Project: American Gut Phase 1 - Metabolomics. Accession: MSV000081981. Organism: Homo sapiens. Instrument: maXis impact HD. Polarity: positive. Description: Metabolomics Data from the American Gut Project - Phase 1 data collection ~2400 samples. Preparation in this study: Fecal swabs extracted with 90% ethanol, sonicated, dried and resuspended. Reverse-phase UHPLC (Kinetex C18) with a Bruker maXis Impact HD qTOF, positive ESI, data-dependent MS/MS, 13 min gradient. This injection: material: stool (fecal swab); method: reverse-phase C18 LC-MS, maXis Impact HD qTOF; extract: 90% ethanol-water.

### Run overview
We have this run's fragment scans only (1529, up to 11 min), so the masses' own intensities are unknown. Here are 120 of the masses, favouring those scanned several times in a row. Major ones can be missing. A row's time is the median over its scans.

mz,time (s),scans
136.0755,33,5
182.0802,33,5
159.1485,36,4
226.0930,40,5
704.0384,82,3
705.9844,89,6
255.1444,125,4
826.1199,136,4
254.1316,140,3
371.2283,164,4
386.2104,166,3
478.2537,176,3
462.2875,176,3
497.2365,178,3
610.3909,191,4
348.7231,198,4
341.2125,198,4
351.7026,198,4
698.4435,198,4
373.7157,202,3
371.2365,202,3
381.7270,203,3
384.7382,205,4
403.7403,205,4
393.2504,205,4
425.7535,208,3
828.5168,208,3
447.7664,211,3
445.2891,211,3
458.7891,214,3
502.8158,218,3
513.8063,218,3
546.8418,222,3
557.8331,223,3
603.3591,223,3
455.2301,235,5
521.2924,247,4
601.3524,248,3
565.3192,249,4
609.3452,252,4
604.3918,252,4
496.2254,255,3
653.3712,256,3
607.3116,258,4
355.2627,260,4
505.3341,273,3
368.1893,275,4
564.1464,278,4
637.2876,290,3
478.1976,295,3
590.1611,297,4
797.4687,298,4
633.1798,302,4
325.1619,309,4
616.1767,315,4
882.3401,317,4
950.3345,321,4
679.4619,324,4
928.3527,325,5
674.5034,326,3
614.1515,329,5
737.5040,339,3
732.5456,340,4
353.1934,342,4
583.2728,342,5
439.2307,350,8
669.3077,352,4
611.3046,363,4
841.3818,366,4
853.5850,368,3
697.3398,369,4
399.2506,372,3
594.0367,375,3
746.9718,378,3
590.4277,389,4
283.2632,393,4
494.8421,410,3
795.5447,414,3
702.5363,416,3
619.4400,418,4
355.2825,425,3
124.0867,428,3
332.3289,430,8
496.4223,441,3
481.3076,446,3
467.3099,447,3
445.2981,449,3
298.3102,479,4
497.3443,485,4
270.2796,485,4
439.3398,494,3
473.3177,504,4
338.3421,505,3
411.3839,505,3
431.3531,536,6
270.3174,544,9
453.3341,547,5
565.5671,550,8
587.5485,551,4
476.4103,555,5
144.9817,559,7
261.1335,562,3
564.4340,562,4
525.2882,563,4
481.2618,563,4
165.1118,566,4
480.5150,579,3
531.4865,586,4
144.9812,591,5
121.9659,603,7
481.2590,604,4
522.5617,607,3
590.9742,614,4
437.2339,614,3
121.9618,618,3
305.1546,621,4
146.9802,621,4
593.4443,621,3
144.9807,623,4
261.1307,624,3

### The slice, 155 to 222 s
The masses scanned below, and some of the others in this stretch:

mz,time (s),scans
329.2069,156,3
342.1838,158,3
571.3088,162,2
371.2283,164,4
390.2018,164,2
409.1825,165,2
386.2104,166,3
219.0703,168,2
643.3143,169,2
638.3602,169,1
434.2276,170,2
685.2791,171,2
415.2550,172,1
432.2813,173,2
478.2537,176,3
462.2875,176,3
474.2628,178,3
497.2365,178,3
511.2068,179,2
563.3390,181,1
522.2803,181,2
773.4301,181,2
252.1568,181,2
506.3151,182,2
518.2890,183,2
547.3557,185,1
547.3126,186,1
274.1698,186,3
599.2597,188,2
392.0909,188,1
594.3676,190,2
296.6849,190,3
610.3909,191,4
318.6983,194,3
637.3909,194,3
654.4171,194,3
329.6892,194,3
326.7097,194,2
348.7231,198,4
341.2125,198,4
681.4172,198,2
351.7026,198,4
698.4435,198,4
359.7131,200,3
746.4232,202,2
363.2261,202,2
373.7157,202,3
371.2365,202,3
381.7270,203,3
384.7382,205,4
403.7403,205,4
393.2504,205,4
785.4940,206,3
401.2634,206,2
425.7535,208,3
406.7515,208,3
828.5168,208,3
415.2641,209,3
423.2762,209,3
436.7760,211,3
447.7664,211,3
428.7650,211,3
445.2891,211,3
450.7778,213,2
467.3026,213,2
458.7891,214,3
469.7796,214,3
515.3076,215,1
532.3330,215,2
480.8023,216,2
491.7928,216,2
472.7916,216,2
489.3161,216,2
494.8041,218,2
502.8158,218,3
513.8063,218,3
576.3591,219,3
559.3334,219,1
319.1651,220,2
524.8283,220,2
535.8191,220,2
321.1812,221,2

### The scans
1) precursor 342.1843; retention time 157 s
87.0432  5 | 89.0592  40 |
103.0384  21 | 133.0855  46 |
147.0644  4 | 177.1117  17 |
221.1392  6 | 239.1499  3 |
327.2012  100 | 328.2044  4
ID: Likely magnesium adduct ion: MgC18H28N3S+.

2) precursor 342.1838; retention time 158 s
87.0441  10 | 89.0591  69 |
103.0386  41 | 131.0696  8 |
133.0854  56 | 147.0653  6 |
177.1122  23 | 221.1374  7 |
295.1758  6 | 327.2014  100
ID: Likely magnesium adduct ion: MgC18H28N3S+.

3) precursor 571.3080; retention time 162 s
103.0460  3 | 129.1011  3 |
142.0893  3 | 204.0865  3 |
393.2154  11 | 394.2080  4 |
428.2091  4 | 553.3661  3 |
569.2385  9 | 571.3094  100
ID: Unknown.

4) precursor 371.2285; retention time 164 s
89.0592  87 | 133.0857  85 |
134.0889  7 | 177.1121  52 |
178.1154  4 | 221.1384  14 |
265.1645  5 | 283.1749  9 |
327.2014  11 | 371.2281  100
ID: Composition C16H35O9+; not identified further. Class: Organooxygen compounds.
Peaks:
- 89.0592 = C4H9O2+
- 133.0857 = C6H13O3+
- 177.1121 = C8H17O4+
- 221.1384 = C10H21O5+
- 265.1645 = C12H25O6+
- 283.1749 = C12H27O7+
- 327.2014 = C14H31O8+
- 371.2281 = C16H35O9+ (precursor)

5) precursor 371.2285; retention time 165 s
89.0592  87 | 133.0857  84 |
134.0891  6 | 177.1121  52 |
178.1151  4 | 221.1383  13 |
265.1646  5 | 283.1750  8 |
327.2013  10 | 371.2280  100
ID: Composition C16H35O9+; not identified further. Class: Organooxygen compounds.
Peaks:
- 89.0592 = C4H9O2+
- 133.0857 = C6H13O3+
- 177.1121 = C8H17O4+
- 221.1383 = C10H21O5+
- 265.1646 = C12H25O6+
- 283.1750 = C12H27O7+
- 327.2013 = C14H31O8+
- 371.2280 = C16H35O9+ (precursor)

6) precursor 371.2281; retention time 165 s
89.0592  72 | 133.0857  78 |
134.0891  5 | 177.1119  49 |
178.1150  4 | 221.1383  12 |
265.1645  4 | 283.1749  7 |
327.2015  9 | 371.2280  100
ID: Composition C16H35O9+; not identified further. Class: Organooxygen compounds.
Peaks:
- 89.0592 = C4H9O2+
- 133.0857 = C6H13O3+
- 177.1119 = C8H17O4+
- 221.1383 = C10H21O5+
- 265.1645 = C12H25O6+
- 283.1749 = C12H27O7+
- 327.2015 = C14H31O8+
- 371.2280 = C16H35O9+ (precursor)

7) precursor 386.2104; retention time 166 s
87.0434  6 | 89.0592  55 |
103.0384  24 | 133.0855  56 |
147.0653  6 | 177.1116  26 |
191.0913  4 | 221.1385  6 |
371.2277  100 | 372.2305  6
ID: Likely magnesium adduct ion: MgC13H34N2O9+.

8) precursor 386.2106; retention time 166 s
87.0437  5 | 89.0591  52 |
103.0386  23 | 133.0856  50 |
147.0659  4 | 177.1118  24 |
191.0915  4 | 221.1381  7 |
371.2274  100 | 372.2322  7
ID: Likely magnesium adduct ion: MgC13H34N2O9+.

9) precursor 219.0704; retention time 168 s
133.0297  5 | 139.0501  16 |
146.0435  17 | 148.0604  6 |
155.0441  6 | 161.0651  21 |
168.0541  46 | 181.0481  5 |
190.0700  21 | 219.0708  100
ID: No annotation.

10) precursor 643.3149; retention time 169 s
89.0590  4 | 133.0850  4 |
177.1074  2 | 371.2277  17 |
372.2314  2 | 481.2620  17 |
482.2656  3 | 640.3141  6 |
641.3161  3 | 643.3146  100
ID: Ion C26H52NaO16+, likely [M+Na]+ of C26H52O16; structure open. This scan alone may not settle the call.
Possible structures for C26H52O16 [M+Na]+ (probability):
- OCCOCCOCCOCCOCCOCCOCCOCCOCCOCCOC1OC(CO)C(O)C(O)C1O (in silico) (0.11)
- OCCOCCOCCOCCOCCOCCOCCOCCOCCOCCOCC1OC(O)C(O)C(O)C1O (0.03)
- other (0.86)
Peaks:
- 89.0590 = C4H9O2+
- 133.0850 = C6H13O3+
- 371.2277 = C16H35O9+
- 643.3146 = C26H52NaO16+ (precursor)

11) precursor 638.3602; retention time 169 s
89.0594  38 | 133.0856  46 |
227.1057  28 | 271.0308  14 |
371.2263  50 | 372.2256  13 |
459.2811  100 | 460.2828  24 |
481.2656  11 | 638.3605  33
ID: Comes out with scan 10, and the two masses fit one molecule, C26H52O16, as [M+Na]+ there and [M+NH4]+ here. The ion is then C26H56NO16+.
Peaks:
- 89.0594 = C4H9O2+
- 133.0856 = C6H13O3+
- 227.1057 = C15H15O2+
- 271.0308 = C10H9NO8+•
- 371.2263 = C16H35O9+
- 638.3605 = C26H56NO16+ (precursor)

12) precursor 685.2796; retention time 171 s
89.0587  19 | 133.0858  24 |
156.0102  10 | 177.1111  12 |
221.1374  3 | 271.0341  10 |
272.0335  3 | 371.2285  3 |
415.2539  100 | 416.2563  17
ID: Fragments with one fitting formula: 133.0858 C6H13O3+, 89.0587 C4H9O2+.

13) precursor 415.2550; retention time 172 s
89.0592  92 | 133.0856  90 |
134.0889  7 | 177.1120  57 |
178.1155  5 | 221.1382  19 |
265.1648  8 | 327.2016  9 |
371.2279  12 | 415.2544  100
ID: [M+H]+, C18H38O10, OCCOCCOCCOCCOCCOCCOCCOCCOCCO, Nonaethylene glycol [level 2].
Peaks:
- 89.0592 = C4H9O2+
- 133.0856 = C6H13O3+
- 177.1120 = C8H17O4+
- 221.1382 = C10H21O5+
- 265.1648 = C12H25O6+
- 327.2016 = C14H31O8+
- 371.2279 = C16H35O9+
- 415.2544 = C18H39O10+ (precursor)

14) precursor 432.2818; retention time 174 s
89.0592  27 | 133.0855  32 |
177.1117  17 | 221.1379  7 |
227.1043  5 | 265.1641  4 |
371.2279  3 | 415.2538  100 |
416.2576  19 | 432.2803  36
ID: Elutes with scan 13, and together they fit one molecule, C18H38O10, as [M+H]+ there and [M+NH4]+ here. Likely Nonaethylene glycol, OCCOCCOCCOCCOCCOCCOCCOCCOCCO (C18H38O10, [M+NH4]+). Class: Organooxygen compounds.
Possible structures for C18H38O10 [M+NH4]+ (probability):
- Nonaethylene glycol, OCCOCCOCCOCCOCCOCCOCCOCCOCCO (0.87)
- other (0.13)
Peaks:
- 89.0592 = C4H9O2+
- 133.0855 = C6H13O3+
- 177.1117 = C8H17O4+
- 221.1379 = C10H21O5+
- 415.2538 = C18H39O10+
- 432.2803 = C18H42NO10+ (precursor)

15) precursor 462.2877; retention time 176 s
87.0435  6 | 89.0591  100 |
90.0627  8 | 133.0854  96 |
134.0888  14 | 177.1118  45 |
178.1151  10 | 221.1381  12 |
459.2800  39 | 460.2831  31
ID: Ion formula probably C19H44NO11+. This scan alone may not settle the call.
Possible structures for C19H40O11 [M+NH4]+ (probability):
- OCCOCCOCCOCCOCCOCCOCCOCCOCCOCO (0.15)
- other (0.85)
Peaks:
- 87.0435 = C4H7O2+
- 89.0591 = C4H9O2+
- 133.0854 = C6H13O3+
- 177.1118 = C8H17O4+
- 221.1381 = C10H21O5+

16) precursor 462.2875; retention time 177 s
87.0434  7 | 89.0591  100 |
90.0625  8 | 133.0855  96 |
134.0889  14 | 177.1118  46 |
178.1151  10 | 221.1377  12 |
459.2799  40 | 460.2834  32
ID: Fragments with one fitting formula: 89.0591 C4H9O2+, 87.0434 C4H7O2+.

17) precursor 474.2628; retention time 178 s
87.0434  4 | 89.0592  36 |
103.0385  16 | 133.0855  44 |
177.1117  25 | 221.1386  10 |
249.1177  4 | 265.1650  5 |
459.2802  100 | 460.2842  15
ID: Fragments with one fitting formula: 103.0385 C4H7O3+, 89.0592 C4H9O2+.

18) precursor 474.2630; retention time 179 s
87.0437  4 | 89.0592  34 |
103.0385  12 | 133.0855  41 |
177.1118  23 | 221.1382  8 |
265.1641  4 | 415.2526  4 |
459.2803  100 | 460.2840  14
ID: Fragments with one fitting formula: 103.0385 C4H7O3+, 89.0592 C4H9O2+.

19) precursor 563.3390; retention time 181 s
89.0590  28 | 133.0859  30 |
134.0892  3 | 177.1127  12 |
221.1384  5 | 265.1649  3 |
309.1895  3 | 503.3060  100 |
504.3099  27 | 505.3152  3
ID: Fragments with one fitting formula: 133.0859 C6H13O3+, 89.0590 C4H9O2+.

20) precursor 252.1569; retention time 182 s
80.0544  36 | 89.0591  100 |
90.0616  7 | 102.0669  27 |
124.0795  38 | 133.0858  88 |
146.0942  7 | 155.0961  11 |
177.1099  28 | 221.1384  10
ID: Fragments with one fitting formula: 133.0858 C6H13O3+, 89.0591 C4H9O2+.

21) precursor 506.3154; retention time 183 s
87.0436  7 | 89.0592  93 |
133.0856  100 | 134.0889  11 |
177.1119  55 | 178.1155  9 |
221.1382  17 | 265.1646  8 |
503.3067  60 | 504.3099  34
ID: Fragments with one fitting formula: 89.0592 C4H9O2+, 87.0436 C4H7O2+.

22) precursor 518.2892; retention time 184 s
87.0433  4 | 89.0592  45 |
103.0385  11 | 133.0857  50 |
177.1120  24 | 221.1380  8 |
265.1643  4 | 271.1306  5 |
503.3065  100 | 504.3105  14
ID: Fragments with one fitting formula: 103.0385 C4H7O3+, 89.0592 C4H9O2+.

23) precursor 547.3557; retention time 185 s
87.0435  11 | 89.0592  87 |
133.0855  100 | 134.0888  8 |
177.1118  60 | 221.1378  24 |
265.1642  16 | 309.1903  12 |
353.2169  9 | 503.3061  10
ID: Fragments with one fitting formula: 89.0592 C4H9O2+, 87.0435 C4H7O2+.

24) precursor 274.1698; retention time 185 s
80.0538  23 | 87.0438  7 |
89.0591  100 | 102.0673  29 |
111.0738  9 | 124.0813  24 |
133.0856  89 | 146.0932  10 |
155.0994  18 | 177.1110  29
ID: Unknown.

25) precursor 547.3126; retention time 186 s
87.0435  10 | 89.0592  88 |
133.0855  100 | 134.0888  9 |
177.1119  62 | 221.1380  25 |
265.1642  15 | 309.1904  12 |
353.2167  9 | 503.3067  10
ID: Fragments with one fitting formula: 89.0592 C4H9O2+, 87.0435 C4H7O2+.

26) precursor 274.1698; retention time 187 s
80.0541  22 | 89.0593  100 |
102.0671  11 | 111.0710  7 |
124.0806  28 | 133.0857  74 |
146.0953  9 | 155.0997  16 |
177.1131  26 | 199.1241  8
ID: Unassigned.

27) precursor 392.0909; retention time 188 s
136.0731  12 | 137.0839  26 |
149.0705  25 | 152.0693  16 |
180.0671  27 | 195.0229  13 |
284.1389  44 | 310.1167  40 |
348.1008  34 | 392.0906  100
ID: Ion C17H18N3O6S+, likely [M+H]+ of C17H17N3O6S; structure open.
Possible structures for C17H17N3O6S [M+H]+ (probability):
- COc1ccc2nc(S(=O)(=O)Cc3ncc(C(=O)O)c(OC)c3C)[nH]c2c1 (in silico) (0.07)
- COc1ccc2nc(S(=O)(=O)Cc3ncc(C)c(OC)c3C(=O)O)[nH]c2c1 (in silico) (0.04)
- other (0.89)
Peaks:
- 137.0839 = C8H11NO+•
- 149.0705 = C8H9N2O+
- 152.0693 = C8H10NO2+
- 180.0671 = C12H8N2+•
- 284.1389 = C16H18N3O2+
- 310.1167 = C17H16N3O3+
- 348.1008 = C16H18N3O4S+
- 392.0906 = C17H18N3O6S+ (precursor)

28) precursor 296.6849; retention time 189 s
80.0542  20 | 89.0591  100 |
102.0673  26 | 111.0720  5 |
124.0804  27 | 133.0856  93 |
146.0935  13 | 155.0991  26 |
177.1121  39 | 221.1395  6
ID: Fragments with one fitting formula: 89.0591 C4H9O2+.

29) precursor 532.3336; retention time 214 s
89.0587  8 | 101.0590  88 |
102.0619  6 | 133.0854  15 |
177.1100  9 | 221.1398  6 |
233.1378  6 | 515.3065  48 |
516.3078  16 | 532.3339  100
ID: Ion C23H50NO12+, likely [M+NH4]+ of C23H46O12; structure open.
Possible structures for C23H46O12 [M+NH4]+ (probability):
- OCCOCCOCCOCCOCCOCCOCCOCCOCCOCCOCC1CO1 (0.16)
- CCC(=O)OCCOCCOCCOCCOCCOCCOCCOCCOCCOCCO (in silico) (0.12)
- CCOC(=O)CCOCCOCCOCCOCCOCCOCCOCCOCCOCCO (0.05)
- other (0.67)
Peaks:
- 89.0587 = C4H9O2+
- 101.0590 = C5H9O2+
- 133.0854 = C6H13O3+
- 233.1378 = C11H21O5+
- 515.3065 = C23H47O12+
- 532.3339 = C23H50NO12+ (precursor)

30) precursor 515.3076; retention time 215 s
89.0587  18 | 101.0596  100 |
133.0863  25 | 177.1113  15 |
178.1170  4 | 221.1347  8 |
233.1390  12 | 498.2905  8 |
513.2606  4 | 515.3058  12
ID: Appears at about the same time as scan 29, and together they fit one molecule, C23H46O12, as [M+NH4]+ there and [M+H]+ here. So this ion is probably C23H47O12+.
Peaks:
- 89.0587 = C4H9O2+
- 101.0596 = C5H9O2+
- 133.0863 = C6H13O3+
- 177.1113 = C8H17O4+
- 233.1390 = C11H21O5+
- 515.3058 = C23H47O12+ (precursor)

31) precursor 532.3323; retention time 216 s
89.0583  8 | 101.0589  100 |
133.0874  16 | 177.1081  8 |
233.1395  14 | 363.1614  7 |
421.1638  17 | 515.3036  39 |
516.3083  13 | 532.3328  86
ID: Composition C23H50NO12+; not identified further.
Possible structures for C23H46O12 [M+NH4]+ (probability):
- CCOC(=O)CCOCCOCCOCCOCCOCCOCCOCCOCCOCCO (0.15)
- OCCOCCOCCOCCOCCOCCOCCOCCOCCOCCOCC1CO1 (0.11)
- other (0.74)
Peaks:
- 101.0589 = C5H9O2+
- 133.0874 = C9H11N+•
- 233.1395 = C14H19NO2+•
- 515.3036 = C23H47O12+
- 532.3328 = C23H50NO12+ (precursor)

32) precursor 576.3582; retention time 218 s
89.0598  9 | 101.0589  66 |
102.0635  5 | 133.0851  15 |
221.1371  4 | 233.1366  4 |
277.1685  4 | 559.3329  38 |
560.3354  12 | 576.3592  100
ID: Ion C25H54NO13+, likely [M+NH4]+ of C25H50O13; structure open.
Possible structures for C25H50O13 [M+NH4]+ (probability):
- CCC(=O)OCCOCCOCCOCCOCCOCCOCCOCCOCCOCCOCCO (in silico) (0.15)
- CCOC(=O)CCOCCOCCOCCOCCOCCOCCOCCOCCOCCOCCO (0.08)
- other (0.77)
Peaks:
- 89.0598 = C4H9O2+
- 101.0589 = C5H9O2+
- 133.0851 = C6H13O3+
- 221.1371 = C10H21O5+
- 233.1366 = C11H21O5+
- 559.3329 = C25H51O13+
- 576.3592 = C25H54NO13+ (precursor)

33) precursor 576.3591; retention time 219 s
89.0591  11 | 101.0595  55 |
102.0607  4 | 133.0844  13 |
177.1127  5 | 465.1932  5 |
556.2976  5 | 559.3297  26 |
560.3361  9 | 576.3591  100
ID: Ion C25H54NO13+, likely [M+NH4]+ of C25H50O13; structure open.
Possible structures for C25H50O13 [M+NH4]+ (probability):
- CCC(=O)OCCOCCOCCOCCOCCOCCOCCOCCOCCOCCOCCO (in silico) (0.15)
- CCOC(=O)CCOCCOCCOCCOCCOCCOCCOCCOCCOCCOCCO (0.08)
- other (0.77)
Peaks:
- 89.0591 = C4H9O2+
- 101.0595 = C5H9O2+
- 177.1127 = C8H17O4+
- 559.3297 = C25H51O13+
- 576.3591 = C25H54NO13+ (precursor)

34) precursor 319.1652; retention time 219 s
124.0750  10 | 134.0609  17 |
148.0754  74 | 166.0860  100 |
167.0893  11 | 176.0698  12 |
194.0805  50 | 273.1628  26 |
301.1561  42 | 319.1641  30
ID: Ion C17H23N2O4+, likely [M+H]+ of C17H22N2O4; structure open.
Peaks:
- 124.0750 = C7H10NO+
- 148.0754 = C9H10NO+
- 166.0860 = C9H12NO2+
- 176.0698 = C10H10NO2+
- 194.0805 = C10H12NO3+
- 319.1641 = C17H23N2O4+ (precursor)

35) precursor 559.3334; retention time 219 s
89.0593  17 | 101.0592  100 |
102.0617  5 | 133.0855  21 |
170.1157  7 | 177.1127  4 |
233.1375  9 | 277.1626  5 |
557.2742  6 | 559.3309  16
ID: Elutes with scan 32, and the two masses fit one molecule, C25H50O13, as [M+NH4]+ there and [M+H]+ here. That would make the ion C25H51O13+.
Peaks:
- 89.0593 = C4H9O2+
- 101.0592 = C5H9O2+
- 133.0855 = C6H13O3+
- 177.1127 = C8H17O4+
- 233.1375 = C11H21O5+
- 277.1626 = C13H25O6+
- 559.3309 = C25H51O13+ (precursor)

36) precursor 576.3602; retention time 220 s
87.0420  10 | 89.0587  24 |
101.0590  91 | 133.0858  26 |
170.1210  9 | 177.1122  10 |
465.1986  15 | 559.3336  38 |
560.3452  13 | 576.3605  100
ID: Composition C25H54NO13+; not identified further.
Peaks:
- 89.0587 = C4H9O2+
- 101.0590 = C5H9O2+
- 133.0858 = C6H13O3+
- 177.1122 = C8H17O4+
- 559.3336 = C25H51O13+
- 576.3605 = C25H54NO13+ (precursor)

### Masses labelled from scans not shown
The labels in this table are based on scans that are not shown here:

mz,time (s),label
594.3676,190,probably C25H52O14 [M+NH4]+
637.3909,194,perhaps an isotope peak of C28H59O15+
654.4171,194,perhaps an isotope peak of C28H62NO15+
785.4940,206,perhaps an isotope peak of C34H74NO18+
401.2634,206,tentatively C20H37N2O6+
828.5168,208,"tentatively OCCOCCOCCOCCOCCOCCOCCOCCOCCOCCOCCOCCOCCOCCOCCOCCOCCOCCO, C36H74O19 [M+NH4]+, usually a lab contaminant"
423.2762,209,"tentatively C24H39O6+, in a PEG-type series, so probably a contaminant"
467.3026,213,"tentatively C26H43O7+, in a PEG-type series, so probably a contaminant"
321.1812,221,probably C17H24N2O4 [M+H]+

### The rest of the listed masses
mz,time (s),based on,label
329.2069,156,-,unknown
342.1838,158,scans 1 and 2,probably a magnesium adduct ion
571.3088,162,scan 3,unknown
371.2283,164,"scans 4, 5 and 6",C16H35O9+
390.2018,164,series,"probably an ethoxylated polymer, one of a series 44.026 Da apart in neutral mass"
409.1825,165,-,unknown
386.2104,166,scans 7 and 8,probably a magnesium adduct ion
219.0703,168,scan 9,unknown
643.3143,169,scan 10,probably C26H52O16 [M+Na]+
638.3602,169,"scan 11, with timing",probably [M+NH4]+ of the molecule that gives 643.3143 (C26H52O16)
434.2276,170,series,"probably an ethoxylated polymer, one of a series 44.026 Da apart in neutral mass"
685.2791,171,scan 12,unknown
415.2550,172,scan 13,"putatively Nonaethylene glycol, C18H38O10 [M+H]+, usually a lab contaminant"
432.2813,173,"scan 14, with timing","probably [M+NH4]+ of the molecule that gives 415.2550 (putatively Nonaethylene glycol), usually a lab contaminant"
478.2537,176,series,"probably an ethoxylated polymer, one of a series 44.026 Da apart in neutral mass"
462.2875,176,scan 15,tentatively C19H44NO11+
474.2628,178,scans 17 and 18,unknown
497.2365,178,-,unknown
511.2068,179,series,"probably an ethoxylated polymer, one of a series 44.026 Da apart in neutral mass"
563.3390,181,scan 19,unknown
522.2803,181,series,"probably an ethoxylated polymer, one of a series 44.026 Da apart in neutral mass"
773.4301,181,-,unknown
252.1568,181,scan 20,unknown
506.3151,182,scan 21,unknown
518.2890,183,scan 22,unknown
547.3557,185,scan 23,unknown
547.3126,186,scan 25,unknown
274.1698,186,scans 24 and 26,unknown
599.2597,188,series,"probably an ethoxylated polymer, one of a series 44.026 Da apart in neutral mass"
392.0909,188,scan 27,probably C17H17N3O6S [M+H]+
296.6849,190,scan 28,unknown
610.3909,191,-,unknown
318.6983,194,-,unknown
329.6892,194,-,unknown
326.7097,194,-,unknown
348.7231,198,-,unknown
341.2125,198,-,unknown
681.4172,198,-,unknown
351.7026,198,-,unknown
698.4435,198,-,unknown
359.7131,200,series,"probably an ethoxylated polymer, one of a series 44.026 Da apart in neutral mass"
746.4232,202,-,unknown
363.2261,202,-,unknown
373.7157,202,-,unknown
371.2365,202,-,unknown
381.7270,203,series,"probably an ethoxylated polymer, one of a series 44.026 Da apart in neutral mass"
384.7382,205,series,"probably an ethoxylated polymer, one of a series 44.026 Da apart in neutral mass"
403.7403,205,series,"probably an ethoxylated polymer, one of a series 44.026 Da apart in neutral mass"
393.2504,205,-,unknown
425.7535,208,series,"probably an ethoxylated polymer, one of a series 44.026 Da apart in neutral mass"
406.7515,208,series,"probably an ethoxylated polymer, one of a series 44.026 Da apart in neutral mass"
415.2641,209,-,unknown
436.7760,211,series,"probably an ethoxylated polymer, one of a series 44.026 Da apart in neutral mass"
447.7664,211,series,"probably an ethoxylated polymer, one of a series 44.026 Da apart in neutral mass"
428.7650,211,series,"probably an ethoxylated polymer, one of a series 44.026 Da apart in neutral mass"
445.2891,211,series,"probably an ethoxylated polymer, one of a series 44.026 Da apart in neutral mass"
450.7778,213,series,"probably an ethoxylated polymer, one of a series 44.026 Da apart in neutral mass"
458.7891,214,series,"probably an ethoxylated polymer, one of a series 44.026 Da apart in neutral mass"
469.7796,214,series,"probably an ethoxylated polymer, one of a series 44.026 Da apart in neutral mass"
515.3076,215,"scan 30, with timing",probably [M+H]+ of the molecule that gives 532.3330 (C23H46O12)
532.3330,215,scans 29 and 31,probably C23H46O12 [M+NH4]+
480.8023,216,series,"probably an ethoxylated polymer, one of a series 44.026 Da apart in neutral mass"
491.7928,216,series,"probably an ethoxylated polymer, one of a series 44.026 Da apart in neutral mass"
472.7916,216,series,"probably an ethoxylated polymer, one of a series 44.026 Da apart in neutral mass"
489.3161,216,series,"probably an ethoxylated polymer, one of a series 44.026 Da apart in neutral mass"
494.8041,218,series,"probably an ethoxylated polymer, one of a series 44.026 Da apart in neutral mass"
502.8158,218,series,"probably an ethoxylated polymer, one of a series 44.026 Da apart in neutral mass"
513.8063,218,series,"probably an ethoxylated polymer, one of a series 44.026 Da apart in neutral mass"
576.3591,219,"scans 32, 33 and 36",probably C25H50O13 [M+NH4]+
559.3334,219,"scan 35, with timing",probably [M+H]+ of the molecule that gives 576.3591 (C25H50O13)
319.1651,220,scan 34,probably C17H22N2O4 [M+H]+
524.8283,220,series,"probably an ethoxylated polymer, one of a series 44.026 Da apart in neutral mass"
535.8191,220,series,"probably an ethoxylated polymer, one of a series 44.026 Da apart in neutral mass"

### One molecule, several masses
- At 169 s, 2 masses probably come from one molecule, C26H52O16: 643.3143 [M+Na]+ and 638.3602 [M+NH4]+.
- At 172 s, 2 masses probably come from one molecule, putatively Nonaethylene glycol (C18H38O10), usually a lab contaminant: 415.2550 [M+H]+ and 432.2813 [M+NH4]+.
- At 215 s, 2 masses probably come from one molecule, C23H46O12: 532.3330 [M+NH4]+ and 515.3076 [M+H]+.
- At 219 s, 2 masses probably come from one molecule, C25H50O13: 576.3591 [M+NH4]+ and 559.3334 [M+H]+.